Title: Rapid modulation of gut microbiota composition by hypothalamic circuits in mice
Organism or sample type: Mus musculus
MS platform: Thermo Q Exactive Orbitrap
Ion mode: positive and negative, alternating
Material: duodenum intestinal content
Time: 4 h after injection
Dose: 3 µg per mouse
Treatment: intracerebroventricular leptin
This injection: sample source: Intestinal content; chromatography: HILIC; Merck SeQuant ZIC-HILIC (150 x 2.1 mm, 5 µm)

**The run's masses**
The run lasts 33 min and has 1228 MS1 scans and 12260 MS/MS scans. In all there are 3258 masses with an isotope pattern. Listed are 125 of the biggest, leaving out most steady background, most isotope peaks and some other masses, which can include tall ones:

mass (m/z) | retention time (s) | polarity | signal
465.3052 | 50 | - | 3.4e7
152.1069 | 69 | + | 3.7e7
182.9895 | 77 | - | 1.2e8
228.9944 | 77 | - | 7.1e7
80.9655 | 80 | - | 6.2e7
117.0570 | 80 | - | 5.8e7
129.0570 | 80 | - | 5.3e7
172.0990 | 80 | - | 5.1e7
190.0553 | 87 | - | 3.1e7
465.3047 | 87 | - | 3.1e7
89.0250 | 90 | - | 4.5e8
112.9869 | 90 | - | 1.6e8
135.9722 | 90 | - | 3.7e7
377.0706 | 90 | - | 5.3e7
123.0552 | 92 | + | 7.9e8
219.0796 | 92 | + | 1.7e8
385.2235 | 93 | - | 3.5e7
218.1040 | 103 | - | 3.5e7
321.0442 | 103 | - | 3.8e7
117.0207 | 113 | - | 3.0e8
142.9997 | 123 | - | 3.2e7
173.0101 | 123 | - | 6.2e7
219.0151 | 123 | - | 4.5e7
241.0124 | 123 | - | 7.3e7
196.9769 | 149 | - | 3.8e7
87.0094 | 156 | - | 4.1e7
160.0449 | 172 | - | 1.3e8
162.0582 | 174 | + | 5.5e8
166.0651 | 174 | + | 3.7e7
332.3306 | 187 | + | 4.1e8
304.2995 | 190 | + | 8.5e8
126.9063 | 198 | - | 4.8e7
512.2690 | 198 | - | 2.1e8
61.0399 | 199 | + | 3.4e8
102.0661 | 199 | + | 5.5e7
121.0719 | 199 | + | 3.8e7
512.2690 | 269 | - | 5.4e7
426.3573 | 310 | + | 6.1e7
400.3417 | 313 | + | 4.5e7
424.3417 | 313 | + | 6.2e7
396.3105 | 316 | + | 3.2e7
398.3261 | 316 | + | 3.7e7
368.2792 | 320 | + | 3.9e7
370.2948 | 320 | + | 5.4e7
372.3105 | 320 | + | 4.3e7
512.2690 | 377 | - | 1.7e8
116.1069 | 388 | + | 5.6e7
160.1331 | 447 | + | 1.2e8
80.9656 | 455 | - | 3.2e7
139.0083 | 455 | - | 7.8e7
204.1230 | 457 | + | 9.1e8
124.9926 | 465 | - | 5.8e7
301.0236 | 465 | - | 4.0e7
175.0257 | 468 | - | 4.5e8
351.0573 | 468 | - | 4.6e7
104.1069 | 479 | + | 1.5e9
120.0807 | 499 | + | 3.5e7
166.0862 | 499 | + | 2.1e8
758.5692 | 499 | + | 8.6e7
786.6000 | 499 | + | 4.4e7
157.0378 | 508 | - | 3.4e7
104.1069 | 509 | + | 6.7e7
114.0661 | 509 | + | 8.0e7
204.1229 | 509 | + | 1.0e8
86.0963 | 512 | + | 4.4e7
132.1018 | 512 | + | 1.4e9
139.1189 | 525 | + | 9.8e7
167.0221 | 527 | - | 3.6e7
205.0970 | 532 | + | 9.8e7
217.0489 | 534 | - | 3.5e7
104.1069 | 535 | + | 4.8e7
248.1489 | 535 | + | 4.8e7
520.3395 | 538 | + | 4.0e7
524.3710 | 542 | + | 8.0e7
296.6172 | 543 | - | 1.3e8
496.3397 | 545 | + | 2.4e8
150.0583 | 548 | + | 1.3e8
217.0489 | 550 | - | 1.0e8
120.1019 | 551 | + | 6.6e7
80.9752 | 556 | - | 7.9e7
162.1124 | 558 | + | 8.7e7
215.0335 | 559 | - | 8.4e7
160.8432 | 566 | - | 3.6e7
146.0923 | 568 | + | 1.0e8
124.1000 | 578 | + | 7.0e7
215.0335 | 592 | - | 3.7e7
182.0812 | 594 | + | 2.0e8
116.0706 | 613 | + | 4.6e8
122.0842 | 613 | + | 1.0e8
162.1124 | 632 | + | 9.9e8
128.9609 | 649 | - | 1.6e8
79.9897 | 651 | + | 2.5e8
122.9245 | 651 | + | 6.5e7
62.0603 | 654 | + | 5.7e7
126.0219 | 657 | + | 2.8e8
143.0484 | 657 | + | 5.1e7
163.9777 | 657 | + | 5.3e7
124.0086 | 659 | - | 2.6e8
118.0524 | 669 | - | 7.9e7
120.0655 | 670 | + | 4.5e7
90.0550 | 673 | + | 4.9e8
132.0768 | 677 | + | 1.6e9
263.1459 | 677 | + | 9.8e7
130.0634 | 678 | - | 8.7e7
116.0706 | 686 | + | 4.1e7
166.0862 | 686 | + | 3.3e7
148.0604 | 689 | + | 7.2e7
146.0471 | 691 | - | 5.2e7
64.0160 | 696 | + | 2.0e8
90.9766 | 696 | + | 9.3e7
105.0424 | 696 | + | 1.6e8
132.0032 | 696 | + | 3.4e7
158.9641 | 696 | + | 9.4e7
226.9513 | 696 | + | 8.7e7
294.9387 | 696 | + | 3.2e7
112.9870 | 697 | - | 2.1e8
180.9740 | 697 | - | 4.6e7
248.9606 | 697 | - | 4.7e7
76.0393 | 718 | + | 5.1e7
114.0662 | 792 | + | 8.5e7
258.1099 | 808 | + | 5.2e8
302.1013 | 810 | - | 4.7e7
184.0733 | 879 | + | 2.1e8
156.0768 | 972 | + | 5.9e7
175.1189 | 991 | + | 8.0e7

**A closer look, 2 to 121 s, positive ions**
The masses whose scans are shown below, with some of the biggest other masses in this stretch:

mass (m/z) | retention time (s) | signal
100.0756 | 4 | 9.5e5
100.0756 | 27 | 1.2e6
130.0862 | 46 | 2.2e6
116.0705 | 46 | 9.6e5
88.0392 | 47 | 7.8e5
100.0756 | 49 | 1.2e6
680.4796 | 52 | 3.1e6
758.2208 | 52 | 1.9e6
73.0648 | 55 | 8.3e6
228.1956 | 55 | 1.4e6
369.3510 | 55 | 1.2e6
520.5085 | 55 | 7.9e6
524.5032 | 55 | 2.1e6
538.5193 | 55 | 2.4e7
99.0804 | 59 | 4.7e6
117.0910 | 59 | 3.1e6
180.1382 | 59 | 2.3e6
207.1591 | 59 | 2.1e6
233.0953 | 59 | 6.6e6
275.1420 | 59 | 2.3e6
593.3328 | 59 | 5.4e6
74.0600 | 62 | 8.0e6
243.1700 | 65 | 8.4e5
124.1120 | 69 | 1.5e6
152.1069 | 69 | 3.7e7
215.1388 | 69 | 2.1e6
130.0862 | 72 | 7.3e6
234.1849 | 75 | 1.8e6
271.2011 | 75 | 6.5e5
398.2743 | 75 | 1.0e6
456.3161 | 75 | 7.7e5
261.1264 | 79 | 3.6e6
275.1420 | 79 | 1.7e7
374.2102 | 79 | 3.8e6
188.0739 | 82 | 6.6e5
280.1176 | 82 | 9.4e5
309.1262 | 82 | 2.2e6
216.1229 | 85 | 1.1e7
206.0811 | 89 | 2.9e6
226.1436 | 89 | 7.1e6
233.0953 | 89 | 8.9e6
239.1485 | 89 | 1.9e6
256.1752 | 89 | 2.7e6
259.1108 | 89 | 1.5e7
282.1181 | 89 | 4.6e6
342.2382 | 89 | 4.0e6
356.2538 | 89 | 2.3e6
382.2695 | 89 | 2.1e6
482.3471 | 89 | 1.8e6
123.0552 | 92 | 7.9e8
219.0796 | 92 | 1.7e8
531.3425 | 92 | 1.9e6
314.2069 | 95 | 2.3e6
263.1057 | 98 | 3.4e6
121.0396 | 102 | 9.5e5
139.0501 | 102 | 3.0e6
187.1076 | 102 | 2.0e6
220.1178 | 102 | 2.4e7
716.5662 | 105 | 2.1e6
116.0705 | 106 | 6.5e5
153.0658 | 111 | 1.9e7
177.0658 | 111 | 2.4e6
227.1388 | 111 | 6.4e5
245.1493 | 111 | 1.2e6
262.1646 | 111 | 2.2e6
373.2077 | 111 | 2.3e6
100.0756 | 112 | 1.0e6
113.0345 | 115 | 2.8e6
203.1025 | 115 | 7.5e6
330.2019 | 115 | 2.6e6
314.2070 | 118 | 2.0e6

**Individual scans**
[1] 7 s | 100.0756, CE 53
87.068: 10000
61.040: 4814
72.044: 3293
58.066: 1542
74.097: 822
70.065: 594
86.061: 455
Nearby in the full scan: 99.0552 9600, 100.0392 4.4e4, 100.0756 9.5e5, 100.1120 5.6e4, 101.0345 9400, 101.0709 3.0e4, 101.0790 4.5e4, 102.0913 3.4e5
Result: The ion is C5H10NO+. Confidence 0.90.
Fragment ions: 86.061: C4H8NO+ (loss of CH2) | 72.044: C3H6NO+ (loss of C2H4) | 70.065: C4H8N+ (loss of CH2O) | 58.066: C3H8N+ (loss of C2H2O)

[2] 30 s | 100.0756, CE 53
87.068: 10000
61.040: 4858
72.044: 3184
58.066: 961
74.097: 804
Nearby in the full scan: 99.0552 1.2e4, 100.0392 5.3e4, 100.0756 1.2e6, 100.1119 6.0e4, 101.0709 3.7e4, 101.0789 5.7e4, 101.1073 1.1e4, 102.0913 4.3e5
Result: The ion is C5H10NO+. Confidence 0.90.
Fragment ions: 72.044: C3H6NO+ (loss of C2H4) | 58.066: C3H8N+ (loss of C2H2O)

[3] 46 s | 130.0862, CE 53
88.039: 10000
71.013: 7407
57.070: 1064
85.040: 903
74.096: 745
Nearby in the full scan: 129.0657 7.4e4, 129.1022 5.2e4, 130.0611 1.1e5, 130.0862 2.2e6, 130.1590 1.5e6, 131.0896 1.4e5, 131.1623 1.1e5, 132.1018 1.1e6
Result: C6H12NO2+; most likely C6H11NO2 as [M+H]+. No structure assigned. Confidence 0.95.
Fragment ions: 88.039: C3H6NO2+ (loss of C3H6) | 74.096: C4H12N+ (loss of C2O2) | 71.013: C3H3O2+ (loss of C3H9N) | 57.070: C4H9+ (loss of C2H3NO2)
Possible structures for C6H11NO2 [M+H]+ (probability): CC(C)NC(=O)C=CO (in silico) 0.09 | 3-propoxyprop-2-enamide, CCCOC=CC(N)=O 0.03 | 3-hydroxy-N-propylprop-2-enamide, CCCNC(=O)C=CO 0.03 | other 0.85

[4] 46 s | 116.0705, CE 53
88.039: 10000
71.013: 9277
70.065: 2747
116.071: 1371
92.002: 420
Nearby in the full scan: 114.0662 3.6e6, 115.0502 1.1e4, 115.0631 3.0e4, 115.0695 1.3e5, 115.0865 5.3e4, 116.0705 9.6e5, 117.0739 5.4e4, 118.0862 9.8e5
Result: C5H10NO2+; most likely C5H9NO2 as [M+H]+. No structure assigned. Confidence 0.97.
Fragment ions: 116.071: precursor | 88.039: C3H6NO2+ (loss of C2H4) | 71.013: C3H3O2+ (loss of C2H7N) | 70.065: C4H8N+ (loss of CH2O2)

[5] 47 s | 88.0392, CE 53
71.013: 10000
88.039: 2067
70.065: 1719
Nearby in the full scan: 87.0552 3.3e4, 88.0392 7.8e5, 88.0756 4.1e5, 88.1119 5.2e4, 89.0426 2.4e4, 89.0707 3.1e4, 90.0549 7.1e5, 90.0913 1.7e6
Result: The ion is C3H6NO2+. Confidence 1.00.
Fragment ions: 88.039: precursor | 71.013: C3H3O2+ (loss of NH3)

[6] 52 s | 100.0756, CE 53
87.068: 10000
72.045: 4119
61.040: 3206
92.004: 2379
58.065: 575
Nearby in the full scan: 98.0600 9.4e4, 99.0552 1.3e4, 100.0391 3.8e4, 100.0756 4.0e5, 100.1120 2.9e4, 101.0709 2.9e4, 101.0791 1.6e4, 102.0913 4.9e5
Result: The ion is C5H10NO+. Confidence 0.94.
Fragment ions: 72.045: C3H6NO+ (loss of C2H4) | 58.065: C3H8N+ (loss of C2H2O)
Possible structures (probability): Butyl isocyanate, CCCCN=C=O as [M+H]+ 0.27 | acetyl-ethyl-methylideneazanium, C=[N+](CC)C(C)=O as [M]+ 0.15 | C#[N+]OCCCC as [M]+ (in silico) 0.03 | other 0.55

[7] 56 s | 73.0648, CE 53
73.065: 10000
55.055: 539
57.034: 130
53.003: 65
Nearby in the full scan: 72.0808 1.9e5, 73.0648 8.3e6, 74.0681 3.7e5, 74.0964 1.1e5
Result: C4H9O+; most likely C4H8O as [M+H]+. No structure assigned. Confidence 0.93.
Fragment ions: 73.065: precursor | 57.034: C3H5O+ (loss of CH4) | 55.055: C4H7+ (loss of H2O)
Possible structures for C4H8O [M+H]+ (probability): 2-methylpropanal, CC(C)C=O 0.26 | Butanone, CCC(C)=O 0.14 | Butanal, CCCC=O 0.13 | Tetrahydrofuran, C1CCOC1 0.05 | other 0.42

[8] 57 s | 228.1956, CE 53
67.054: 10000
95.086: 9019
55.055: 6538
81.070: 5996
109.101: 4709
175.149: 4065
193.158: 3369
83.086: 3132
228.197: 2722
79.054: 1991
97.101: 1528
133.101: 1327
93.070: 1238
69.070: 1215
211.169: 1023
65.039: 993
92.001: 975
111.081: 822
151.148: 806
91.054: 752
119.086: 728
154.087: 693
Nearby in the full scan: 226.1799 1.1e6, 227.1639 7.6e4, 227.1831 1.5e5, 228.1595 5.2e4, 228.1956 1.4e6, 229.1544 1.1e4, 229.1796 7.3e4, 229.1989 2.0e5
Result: The ion is C13H26NO2+. Confidence 1.00.
Fragment ions: 228.197: precursor | 211.169: C13H23O2+ (loss of NH3) | 193.158: C13H21O+ (loss of H2O + NH3) | 175.149: C13H19+ (loss of 2 H2O + NH3) | 151.148: C11H19+ (loss of C2H7NO2) | 133.101: C10H13+ | 119.086: C9H11+ | 111.081: C7H11O+ (loss of C6H15NO) | 109.101: C8H13+ (loss of C5H13NO2) | 97.101: C7H13+ (loss of C6H13NO2) | 95.086: C7H11+ (loss of C6H15NO2) | 93.070: C7H9+ | 91.054: C7H7+ | 83.086: C6H11+ (loss of C7H15NO2) | 81.070: C6H9+ (loss of C7H17NO2) | 79.054: C6H7+ | 69.070: C5H9+ (loss of C8H17NO2) | 67.054: C5H7+ (loss of C8H19NO2) | 65.039: C5H5+ | 55.055: C4H7+ (loss of C9H19NO2)

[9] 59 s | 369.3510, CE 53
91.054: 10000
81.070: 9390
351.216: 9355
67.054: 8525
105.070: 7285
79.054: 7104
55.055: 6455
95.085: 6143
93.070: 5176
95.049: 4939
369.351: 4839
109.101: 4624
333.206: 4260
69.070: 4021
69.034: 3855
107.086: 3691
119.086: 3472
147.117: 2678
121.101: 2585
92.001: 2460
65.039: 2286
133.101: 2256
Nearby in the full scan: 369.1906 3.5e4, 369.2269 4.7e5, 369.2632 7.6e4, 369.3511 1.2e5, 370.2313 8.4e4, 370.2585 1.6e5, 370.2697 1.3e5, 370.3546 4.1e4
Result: The ion is C27H45+. Confidence 0.98.
Fragment ions: 369.351: precursor | 147.117: C11H15+ | 133.101: C10H13+ | 121.101: C9H13+ | 119.086: C9H11+ | 109.101: C8H13+ | 107.086: C8H11+ | 105.070: C8H9+ | 95.085: C7H11+ | 93.070: C7H9+ | 91.054: C7H7+ | 81.070: C6H9+ | 79.054: C6H7+ | 69.070: C5H9+ | 67.054: C5H7+ | 65.039: C5H5+ | 55.055: C4H7+

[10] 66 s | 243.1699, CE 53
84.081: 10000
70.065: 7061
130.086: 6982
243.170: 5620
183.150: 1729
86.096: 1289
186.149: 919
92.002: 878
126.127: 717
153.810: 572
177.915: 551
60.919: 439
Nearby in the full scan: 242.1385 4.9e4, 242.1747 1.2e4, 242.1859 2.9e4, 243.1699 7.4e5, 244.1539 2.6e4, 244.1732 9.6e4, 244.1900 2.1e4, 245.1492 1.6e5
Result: C12H23N2O3+; most likely C12H22N2O3 as [M+H]+. No structure assigned. Confidence 0.83.
Fragment ions: 243.170: precursor | 186.149: C10H20NO2+ (loss of C2H3NO) | 183.150: C10H19N2O+ (loss of C2H4O2) | 130.086: C6H12NO2+ (loss of C6H11NO) | 126.127: C8H16N+ (loss of C4H7NO3) | 86.096: C5H12N+ (loss of C7H11NO3) | 84.081: C5H10N+ (loss of C7H13NO3) | 70.065: C4H8N+ (loss of C8H15NO3)

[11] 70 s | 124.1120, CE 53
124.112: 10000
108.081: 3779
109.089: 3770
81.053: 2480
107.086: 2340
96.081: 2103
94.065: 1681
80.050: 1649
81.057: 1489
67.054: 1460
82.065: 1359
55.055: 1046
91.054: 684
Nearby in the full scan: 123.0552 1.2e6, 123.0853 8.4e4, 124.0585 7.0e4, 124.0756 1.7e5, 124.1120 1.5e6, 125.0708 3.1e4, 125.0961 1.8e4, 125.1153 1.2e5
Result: C8H14N+; most likely C8H13N as [M+H]+. No structure assigned. Confidence 0.94.
Fragment ions: 124.112: precursor | 108.081: C7H10N+ (loss of CH4) | 107.086: C8H11+ (loss of NH3) | 96.081: C6H10N+ (loss of C2H4) | 94.065: C6H8N+ (loss of C2H6) | 82.065: C5H8N+ (loss of C3H6) | 80.050: C5H6N+ (loss of C3H8) | 67.054: C5H7+ (loss of C3H7N) | 55.055: C4H7+ (loss of C4H7N)
Possible structures for C8H13N [M+H]+ (probability): 2,4,6-trimethyl-3,4-dihydropyridine, CC1=CC(C)CC(C)=N1 0.17 | 2,5,6-trimethyl-3,4-dihydropyridine, CC1=NC(C)=C(C)CC1 0.16 | 2,2,3-trimethyl-5-methylidene-1H-pyrrole, C=C1C=C(C)C(C)(C)N1 0.07 | other 0.60

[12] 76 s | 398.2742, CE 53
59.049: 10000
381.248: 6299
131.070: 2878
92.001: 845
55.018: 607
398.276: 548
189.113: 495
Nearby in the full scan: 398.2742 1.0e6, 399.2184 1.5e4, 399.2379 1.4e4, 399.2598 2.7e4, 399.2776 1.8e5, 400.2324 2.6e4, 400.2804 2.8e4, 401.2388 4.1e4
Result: C18H40NO8+; most likely C18H36O8 as [M+NH4]+. No structure assigned. Confidence 0.94. Likely class: Organooxygen compounds.
Fragment ions: 398.276: precursor | 381.248: C18H37O8+ (loss of NH3) | 189.113: C9H17O4+ | 131.070: C6H11O3+ | 59.049: C3H7O+ | 55.018: C3H3O+
Possible structures for C18H36O8 [M+NH4]+ (probability): CC(O)COC(C)COC(C)COC(C)COC(C)COC(C)C(=O)O (in silico) 0.20 | CC(O)COC(C)COC(C)COC(C)C(=O)OC(C)COC(C)CO 0.03 | other 0.77

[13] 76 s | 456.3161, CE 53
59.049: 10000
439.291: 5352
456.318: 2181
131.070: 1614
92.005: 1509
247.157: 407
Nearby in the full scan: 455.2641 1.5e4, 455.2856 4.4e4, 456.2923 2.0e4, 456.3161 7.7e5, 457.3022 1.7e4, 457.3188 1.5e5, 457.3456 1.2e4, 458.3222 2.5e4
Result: Ion formula probably C21H46NO9+. Confidence 0.60.
Fragment ions: 456.318: precursor | 439.291: C21H43O9+ (loss of NH3) | 131.070: C6H11O3+ | 59.049: C3H7O+
Possible structures for C21H42O9 [M+NH4]+ (probability): CC(O)COC(C)COC(C)COC(C)COC(C)COC(C)COCCC(=O)O 0.07 | CCCCOCCOCCOCCOCCOCCOCCOCCC(=O)OCC 0.04 | other 0.89

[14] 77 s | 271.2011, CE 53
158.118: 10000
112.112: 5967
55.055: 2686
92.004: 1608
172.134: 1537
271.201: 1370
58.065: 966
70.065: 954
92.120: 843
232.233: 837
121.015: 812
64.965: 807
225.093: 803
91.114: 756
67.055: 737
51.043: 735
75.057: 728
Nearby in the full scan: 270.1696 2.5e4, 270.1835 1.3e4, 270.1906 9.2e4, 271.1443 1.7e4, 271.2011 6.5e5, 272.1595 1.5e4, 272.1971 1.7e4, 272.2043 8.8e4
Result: Candidate ion formulas, none certain: C14H27N2O3+ 0.59. Top candidate: [M+H]+ of C14H26N2O3. If C14H27N2O3+: fragment formulas: 172.134 C9H18NO2+, 158.118 C8H16NO2+, 112.112 C7H14N+, 70.065 C4H8N+, 67.055 C5H7+, 58.065 C3H8N+, 55.055 C4H7+. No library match.

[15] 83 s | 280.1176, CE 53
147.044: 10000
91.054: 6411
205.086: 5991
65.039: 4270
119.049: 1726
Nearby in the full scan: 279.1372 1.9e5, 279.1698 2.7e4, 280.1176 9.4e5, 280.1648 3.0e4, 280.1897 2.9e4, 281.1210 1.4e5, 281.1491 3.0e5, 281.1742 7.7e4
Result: Ion formula probably C14H18NO5+. Another ion of the same compound would help confirm this. Confidence 0.82.
Fragment ions: 205.086: C12H13O3+ (loss of C2H5NO2) | 147.044: C9H7O2+ (loss of C5H11NO3) | 119.049: C8H7O+ (loss of C6H11NO4) | 91.054: C7H7+ (loss of C7H11NO5) | 65.039: C5H5+

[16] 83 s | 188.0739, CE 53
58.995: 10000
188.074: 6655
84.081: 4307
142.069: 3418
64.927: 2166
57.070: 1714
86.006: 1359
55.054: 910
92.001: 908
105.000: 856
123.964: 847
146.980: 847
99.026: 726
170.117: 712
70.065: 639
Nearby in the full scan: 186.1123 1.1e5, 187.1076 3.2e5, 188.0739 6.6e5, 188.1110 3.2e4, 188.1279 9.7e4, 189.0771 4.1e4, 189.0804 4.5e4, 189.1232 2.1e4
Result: The ion is C8H14NO2S+. Confidence 1.00.
Fragment ions: 188.074: precursor | 142.069: C7H12NS+ (loss of CH2O2) | 105.000: C3H5O2S+ (loss of C5H9N) | 99.026: C5H7S+ (loss of C3H7NO2) | 86.006: C3H4NS+ (loss of C5H10O2) | 84.081: C5H10N+ (loss of C3H4O2S) | 70.065: C4H8N+ (loss of C4H6O2S) | 58.995: C2H3S+ (loss of C6H11NO2) | 57.070: C4H9+ (loss of C4H5NO2S) | 55.054: C4H7+ (loss of C4H7NO2S)

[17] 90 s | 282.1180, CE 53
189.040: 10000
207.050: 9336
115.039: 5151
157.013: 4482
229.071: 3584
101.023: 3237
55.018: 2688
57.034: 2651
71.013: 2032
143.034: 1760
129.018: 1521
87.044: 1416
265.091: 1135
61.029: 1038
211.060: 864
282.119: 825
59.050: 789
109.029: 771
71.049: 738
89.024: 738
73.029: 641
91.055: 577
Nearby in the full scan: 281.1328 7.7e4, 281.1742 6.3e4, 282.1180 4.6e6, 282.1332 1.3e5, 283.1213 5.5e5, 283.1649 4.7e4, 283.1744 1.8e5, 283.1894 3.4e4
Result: C10H20NO8+; most likely C10H16O8 as [M+NH4]+. No structure assigned. Confidence 0.98.
Fragment ions: 282.119: precursor | 229.071: C10H13O6+ (loss of 2 H2O + NH3) | 211.060: C10H11O5+ | 207.050: C7H11O7+ (loss of C3H9NO) | 189.040: C7H9O6+ | 143.034: C6H7O4+ | 129.018: C5H5O4+ | 115.039: C5H7O3+ (loss of C5H13NO5) | 109.029: C6H5O2+ | 101.023: C4H5O3+ (loss of C6H15NO5) | 91.055: C7H7+ | 89.024: C3H5O3+ (loss of C7H15NO5) | 87.044: C4H7O2+ (loss of C6H13NO6) | 73.029: C3H5O2+ | 71.049: C4H7O+ | 71.013: C3H3O2+ | 61.029: C2H5O2+ | 59.050: C3H7O+ | 57.034: C3H5O+ | 55.018: C3H3O+

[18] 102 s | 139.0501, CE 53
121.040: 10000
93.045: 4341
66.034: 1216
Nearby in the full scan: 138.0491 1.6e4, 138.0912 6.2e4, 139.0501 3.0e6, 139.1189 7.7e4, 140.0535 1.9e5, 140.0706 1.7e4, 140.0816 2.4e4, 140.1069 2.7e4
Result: [M+H]+ of C6H6N2O2; probably Urocanic acid, O=C(O)C=Cc1cnc[nH]1 or a near isomer. Confidence 0.73. Likely class: Azoles.
Fragment ions: 121.040: C6H5N2O+ (loss of H2O) | 93.045: C5H5N2+ (loss of CH2O2) | 66.034: C4H4N+ (loss of C2H3NO2)
Possible structures for C6H6N2O2 [M+H]+ (probability): Urocanic acid, O=C(O)C=Cc1cnc[nH]1 0.39 | other 0.61

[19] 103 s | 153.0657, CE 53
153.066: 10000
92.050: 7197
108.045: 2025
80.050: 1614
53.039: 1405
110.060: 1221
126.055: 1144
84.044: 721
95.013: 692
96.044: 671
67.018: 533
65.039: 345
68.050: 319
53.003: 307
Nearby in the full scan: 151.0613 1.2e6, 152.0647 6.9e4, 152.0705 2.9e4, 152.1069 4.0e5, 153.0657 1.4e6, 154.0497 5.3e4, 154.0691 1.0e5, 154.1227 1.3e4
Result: Level 3: C7H8N2O2 | [M+H]+ | Cn1ccc(=O)c(C(=N)O)c1 or isomer.
Fragment ions: 153.066: precursor | 108.045: C6H6NO+ (loss of CH3NO) | 95.013: C5H3O2+ (loss of C2H6N2) | 92.050: C6H6N+ (loss of CH3NO2) | 84.044: C4H6NO+ (loss of C3H3NO) | 80.050: C5H6N+ (loss of C2H3NO2) | 68.050: C4H6N+ (loss of C3H3NO2) | 67.018: C4H3O+ (loss of C3H6N2O) | 53.039: C4H5+ (loss of C3H4N2O2) | 53.003: C3HO+ (loss of C4H8N2O)

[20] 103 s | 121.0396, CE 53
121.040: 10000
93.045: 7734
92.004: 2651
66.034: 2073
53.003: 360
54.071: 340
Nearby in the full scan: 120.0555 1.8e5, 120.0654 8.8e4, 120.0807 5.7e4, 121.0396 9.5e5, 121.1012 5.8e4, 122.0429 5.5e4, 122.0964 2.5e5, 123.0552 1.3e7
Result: Comes out with scan 18, and together they fit one molecule, C6H6N2O2, as [M+H]+ there and [M+H-H2O]+ here. That would make the ion C6H5N2O+.
Fragment ions: 121.040: precursor | 93.045: C5H5N2+ (loss of CO) | 66.034: C4H4N+ (loss of C2HNO) | 53.003: C3HO+ (loss of C3H4N2)

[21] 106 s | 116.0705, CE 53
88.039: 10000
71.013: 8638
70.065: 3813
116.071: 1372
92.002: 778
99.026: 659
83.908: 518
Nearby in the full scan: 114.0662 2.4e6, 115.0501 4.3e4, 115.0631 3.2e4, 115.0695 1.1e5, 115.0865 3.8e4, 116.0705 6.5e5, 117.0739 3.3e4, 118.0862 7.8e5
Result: C5H10NO2+; most likely C5H9NO2 as [M+H]+. No structure assigned. Confidence 0.96.
Fragment ions: 116.071: precursor | 88.039: C3H6NO2+ (loss of C2H4) | 71.013: C3H3O2+ (loss of C2H7N) | 70.065: C4H8N+ (loss of CH2O2)

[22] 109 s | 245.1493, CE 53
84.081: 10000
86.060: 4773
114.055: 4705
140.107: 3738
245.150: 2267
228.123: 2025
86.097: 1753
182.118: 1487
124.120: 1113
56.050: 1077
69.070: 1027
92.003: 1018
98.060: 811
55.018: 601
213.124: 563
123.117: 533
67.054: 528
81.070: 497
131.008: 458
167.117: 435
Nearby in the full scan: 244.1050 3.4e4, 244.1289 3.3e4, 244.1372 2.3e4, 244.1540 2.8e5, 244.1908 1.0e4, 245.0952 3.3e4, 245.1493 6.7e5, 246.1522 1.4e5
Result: C11H21N2O4+; most likely C11H20N2O4 as [M+H]+. No structure assigned. Confidence 0.93.
Fragment ions: 245.150: precursor | 228.123: C11H18NO4+ (loss of NH3) | 213.124: C10H17N2O3+ (loss of CH4O) | 182.118: C10H16NO2+ (loss of CH5NO2) | 167.117: C9H15N2O+ (loss of C2H6O3) | 140.107: C8H14NO+ (loss of C3H7NO3) | 131.008: C3H3N2O4+ (loss of C8H18) | 123.117: C9H15+ (loss of C2H6N2O4) | 114.055: C5H8NO2+ (loss of C6H13NO2) | 98.060: C5H8NO+ (loss of C6H13NO3) | 86.097: C5H12N+ (loss of C6H9NO4) | 86.060: C4H8NO+ (loss of C7H13NO3) | 84.081: C5H10N+ (loss of C6H11NO4) | 81.070: C6H9+ (loss of C5H12N2O4) | 69.070: C5H9+ (loss of C6H12N2O4) | 67.054: C5H7+ (loss of C6H14N2O4) | 56.050: C3H6N+ (loss of C8H15NO4) | 55.018: C3H3O+ (loss of C8H18N2O3)
Possible structures for C11H20N2O4 [M+H]+ (probability): CC(C)CC(NC(=O)CCCC(N)=O)C(=O)O (in silico) 0.06 | CCC(C)C(NC(=O)CCCC(N)=O)C(=O)O (in silico) 0.05 | other 0.89

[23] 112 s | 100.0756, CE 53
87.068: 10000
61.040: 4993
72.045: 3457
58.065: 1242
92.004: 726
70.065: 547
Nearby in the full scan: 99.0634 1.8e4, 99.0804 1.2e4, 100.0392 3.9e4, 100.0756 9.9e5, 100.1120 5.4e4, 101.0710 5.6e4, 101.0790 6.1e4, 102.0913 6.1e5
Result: The ion is C5H10NO+. Confidence 0.90.
Fragment ions: 72.045: C3H6NO+ (loss of C2H4) | 70.065: C4H8N+ (loss of CH2O) | 58.065: C3H8N+ (loss of C2H2O)

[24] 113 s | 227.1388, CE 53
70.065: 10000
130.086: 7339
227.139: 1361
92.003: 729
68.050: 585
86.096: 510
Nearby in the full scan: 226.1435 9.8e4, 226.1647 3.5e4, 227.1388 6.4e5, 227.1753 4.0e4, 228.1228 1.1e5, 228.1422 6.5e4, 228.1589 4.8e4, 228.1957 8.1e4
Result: C11H19N2O3+; most likely C11H18N2O3 as [M+H]+. No structure assigned. Confidence 0.98.
Fragment ions: 227.139: precursor | 130.086: C6H12NO2+ (loss of C5H7NO) | 86.096: C5H12N+ (loss of C6H7NO3) | 70.065: C4H8N+ (loss of C7H11NO3) | 68.050: C4H6N+ (loss of C7H13NO3)
Possible structures for C11H18N2O3 [M+H]+ (probability): 1-[(2S)-pyrrolidine-2-carbonyl]piperidine-2-carboxylic acid, O=C(O)C1CCCCN1C(=O)C1CCCN1 0.07 | 1-[2-(prop-2-enylamino)acetyl]piperidine-2-carboxylic acid, C=CCNCC(=O)N1CCCCC1C(=O)O 0.04 | other 0.89

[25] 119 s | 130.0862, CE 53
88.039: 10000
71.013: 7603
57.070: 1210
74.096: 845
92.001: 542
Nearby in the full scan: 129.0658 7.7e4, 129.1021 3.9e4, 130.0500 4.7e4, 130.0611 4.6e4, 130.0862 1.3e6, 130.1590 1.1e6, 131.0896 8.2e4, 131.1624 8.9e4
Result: C6H12NO2+; most likely C6H11NO2 as [M+H]+. No structure assigned. Confidence 0.95.
Fragment ions: 88.039: C3H6NO2+ (loss of C3H6) | 74.096: C4H12N+ (loss of C2O2) | 71.013: C3H3O2+ (loss of C3H9N) | 57.070: C4H9+ (loss of C2H3NO2)
Possible structures for C6H11NO2 [M+H]+ (probability): CC(C)NC(=O)C=CO (in silico) 0.09 | 3-propoxyprop-2-enamide, CCCOC=CC(N)=O 0.03 | 3-hydroxy-N-propylprop-2-enamide, CCCNC(=O)C=CO 0.03 | other 0.85

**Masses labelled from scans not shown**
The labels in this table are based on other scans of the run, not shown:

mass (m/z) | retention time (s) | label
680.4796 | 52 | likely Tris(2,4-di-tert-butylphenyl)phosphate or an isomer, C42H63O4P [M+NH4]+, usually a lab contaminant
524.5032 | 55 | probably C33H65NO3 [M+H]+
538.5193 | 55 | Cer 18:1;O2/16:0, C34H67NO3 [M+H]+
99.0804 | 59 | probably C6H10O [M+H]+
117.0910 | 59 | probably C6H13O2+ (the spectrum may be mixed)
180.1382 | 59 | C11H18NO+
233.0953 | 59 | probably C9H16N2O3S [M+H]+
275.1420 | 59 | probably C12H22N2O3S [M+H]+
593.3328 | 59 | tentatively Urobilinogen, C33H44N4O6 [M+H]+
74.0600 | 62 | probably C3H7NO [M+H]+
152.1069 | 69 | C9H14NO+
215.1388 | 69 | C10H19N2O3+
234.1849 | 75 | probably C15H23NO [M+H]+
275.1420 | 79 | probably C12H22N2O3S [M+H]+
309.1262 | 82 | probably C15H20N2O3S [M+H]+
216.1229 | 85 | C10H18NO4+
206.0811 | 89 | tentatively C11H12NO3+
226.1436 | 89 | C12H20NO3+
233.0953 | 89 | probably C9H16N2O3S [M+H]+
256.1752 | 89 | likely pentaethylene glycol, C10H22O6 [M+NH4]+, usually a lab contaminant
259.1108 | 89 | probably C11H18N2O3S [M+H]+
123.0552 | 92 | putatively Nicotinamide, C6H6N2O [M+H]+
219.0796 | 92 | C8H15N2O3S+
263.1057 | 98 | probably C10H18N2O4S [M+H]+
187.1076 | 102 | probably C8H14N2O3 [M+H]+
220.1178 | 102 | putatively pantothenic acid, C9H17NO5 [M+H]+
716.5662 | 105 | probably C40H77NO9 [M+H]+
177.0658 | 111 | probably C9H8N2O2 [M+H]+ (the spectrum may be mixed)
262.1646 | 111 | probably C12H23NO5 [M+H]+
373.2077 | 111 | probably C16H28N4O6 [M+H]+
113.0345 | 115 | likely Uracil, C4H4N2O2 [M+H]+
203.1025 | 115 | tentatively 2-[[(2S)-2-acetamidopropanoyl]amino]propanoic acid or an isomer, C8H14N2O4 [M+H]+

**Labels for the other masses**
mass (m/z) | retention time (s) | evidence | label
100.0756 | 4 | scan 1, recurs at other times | C5H10NO+ (perhaps background, or a peak's tail)
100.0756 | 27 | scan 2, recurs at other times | C5H10NO+ (perhaps background, or a peak's tail)
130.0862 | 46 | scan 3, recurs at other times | probably C6H11NO2 [M+H]+ (perhaps background, or a peak's tail)
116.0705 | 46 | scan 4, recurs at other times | probably C5H9NO2 [M+H]+ (perhaps background, or a peak's tail)
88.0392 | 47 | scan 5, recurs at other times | C3H6NO2+ (perhaps background, or a peak's tail)
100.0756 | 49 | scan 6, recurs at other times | C5H10NO+ (perhaps background, or a peak's tail)
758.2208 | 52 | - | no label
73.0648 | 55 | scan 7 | probably C4H8O [M+H]+
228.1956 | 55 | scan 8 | C13H26NO2+
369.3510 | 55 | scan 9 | C27H45+
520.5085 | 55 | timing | probably [M+H-H2O]+ of the molecule that gives 538.5193 (Cer 18:1;O2/16:0)
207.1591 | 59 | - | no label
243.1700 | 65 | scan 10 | probably C12H22N2O3 [M+H]+
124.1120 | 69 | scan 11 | probably C8H13N [M+H]+
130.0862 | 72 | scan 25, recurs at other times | probably C6H11NO2 [M+H]+ (perhaps background, or a peak's tail)
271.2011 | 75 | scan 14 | no label
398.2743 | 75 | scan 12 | probably C18H36O8 [M+NH4]+
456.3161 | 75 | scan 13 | tentatively C21H46NO9+
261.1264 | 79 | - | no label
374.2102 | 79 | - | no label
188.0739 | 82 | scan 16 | C8H14NO2S+
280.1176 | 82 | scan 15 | tentatively C14H18NO5+
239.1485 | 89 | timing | probably [M+H]+ of the molecule that gives 256.1752 (likely pentaethylene glycol), usually a lab contaminant
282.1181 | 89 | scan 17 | probably C10H16O8 [M+NH4]+
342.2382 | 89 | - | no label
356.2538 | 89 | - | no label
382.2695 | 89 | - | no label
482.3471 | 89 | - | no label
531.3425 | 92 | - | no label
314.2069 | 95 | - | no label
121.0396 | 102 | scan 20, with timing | probably [M+H-H2O]+ of the molecule that gives 139.0501 (likely Urocanic acid or an isomer)
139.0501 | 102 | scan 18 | likely Urocanic acid or an isomer, C6H6N2O2 [M+H]+
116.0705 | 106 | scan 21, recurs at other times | probably C5H9NO2 [M+H]+ (perhaps background, or a peak's tail)
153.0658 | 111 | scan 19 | tentatively Cn1ccc(=O)c(C(=N)O)c1 or an isomer, C7H8N2O2 [M+H]+
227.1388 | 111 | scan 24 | probably C11H18N2O3 [M+H]+
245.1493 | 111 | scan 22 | probably C11H20N2O4 [M+H]+
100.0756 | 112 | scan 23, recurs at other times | C5H10NO+ (perhaps background, or a peak's tail)
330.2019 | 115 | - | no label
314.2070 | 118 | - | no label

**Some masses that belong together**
- At 55 s, 2 masses probably come from one molecule, Cer 18:1;O2/16:0 (C34H67NO3): 538.5193 [M+H]+ and 520.5085 [M+H-H2O]+.
- At 89 s, 2 masses probably come from one molecule, likely pentaethylene glycol (C10H22O6), usually a lab contaminant: 256.1752 [M+NH4]+ and 239.1485 [M+H]+.
- At 102 s, 2 masses probably come from one molecule, likely Urocanic acid or an isomer (C6H6N2O2): 139.0501 [M+H]+ and 121.0396 [M+H-H2O]+.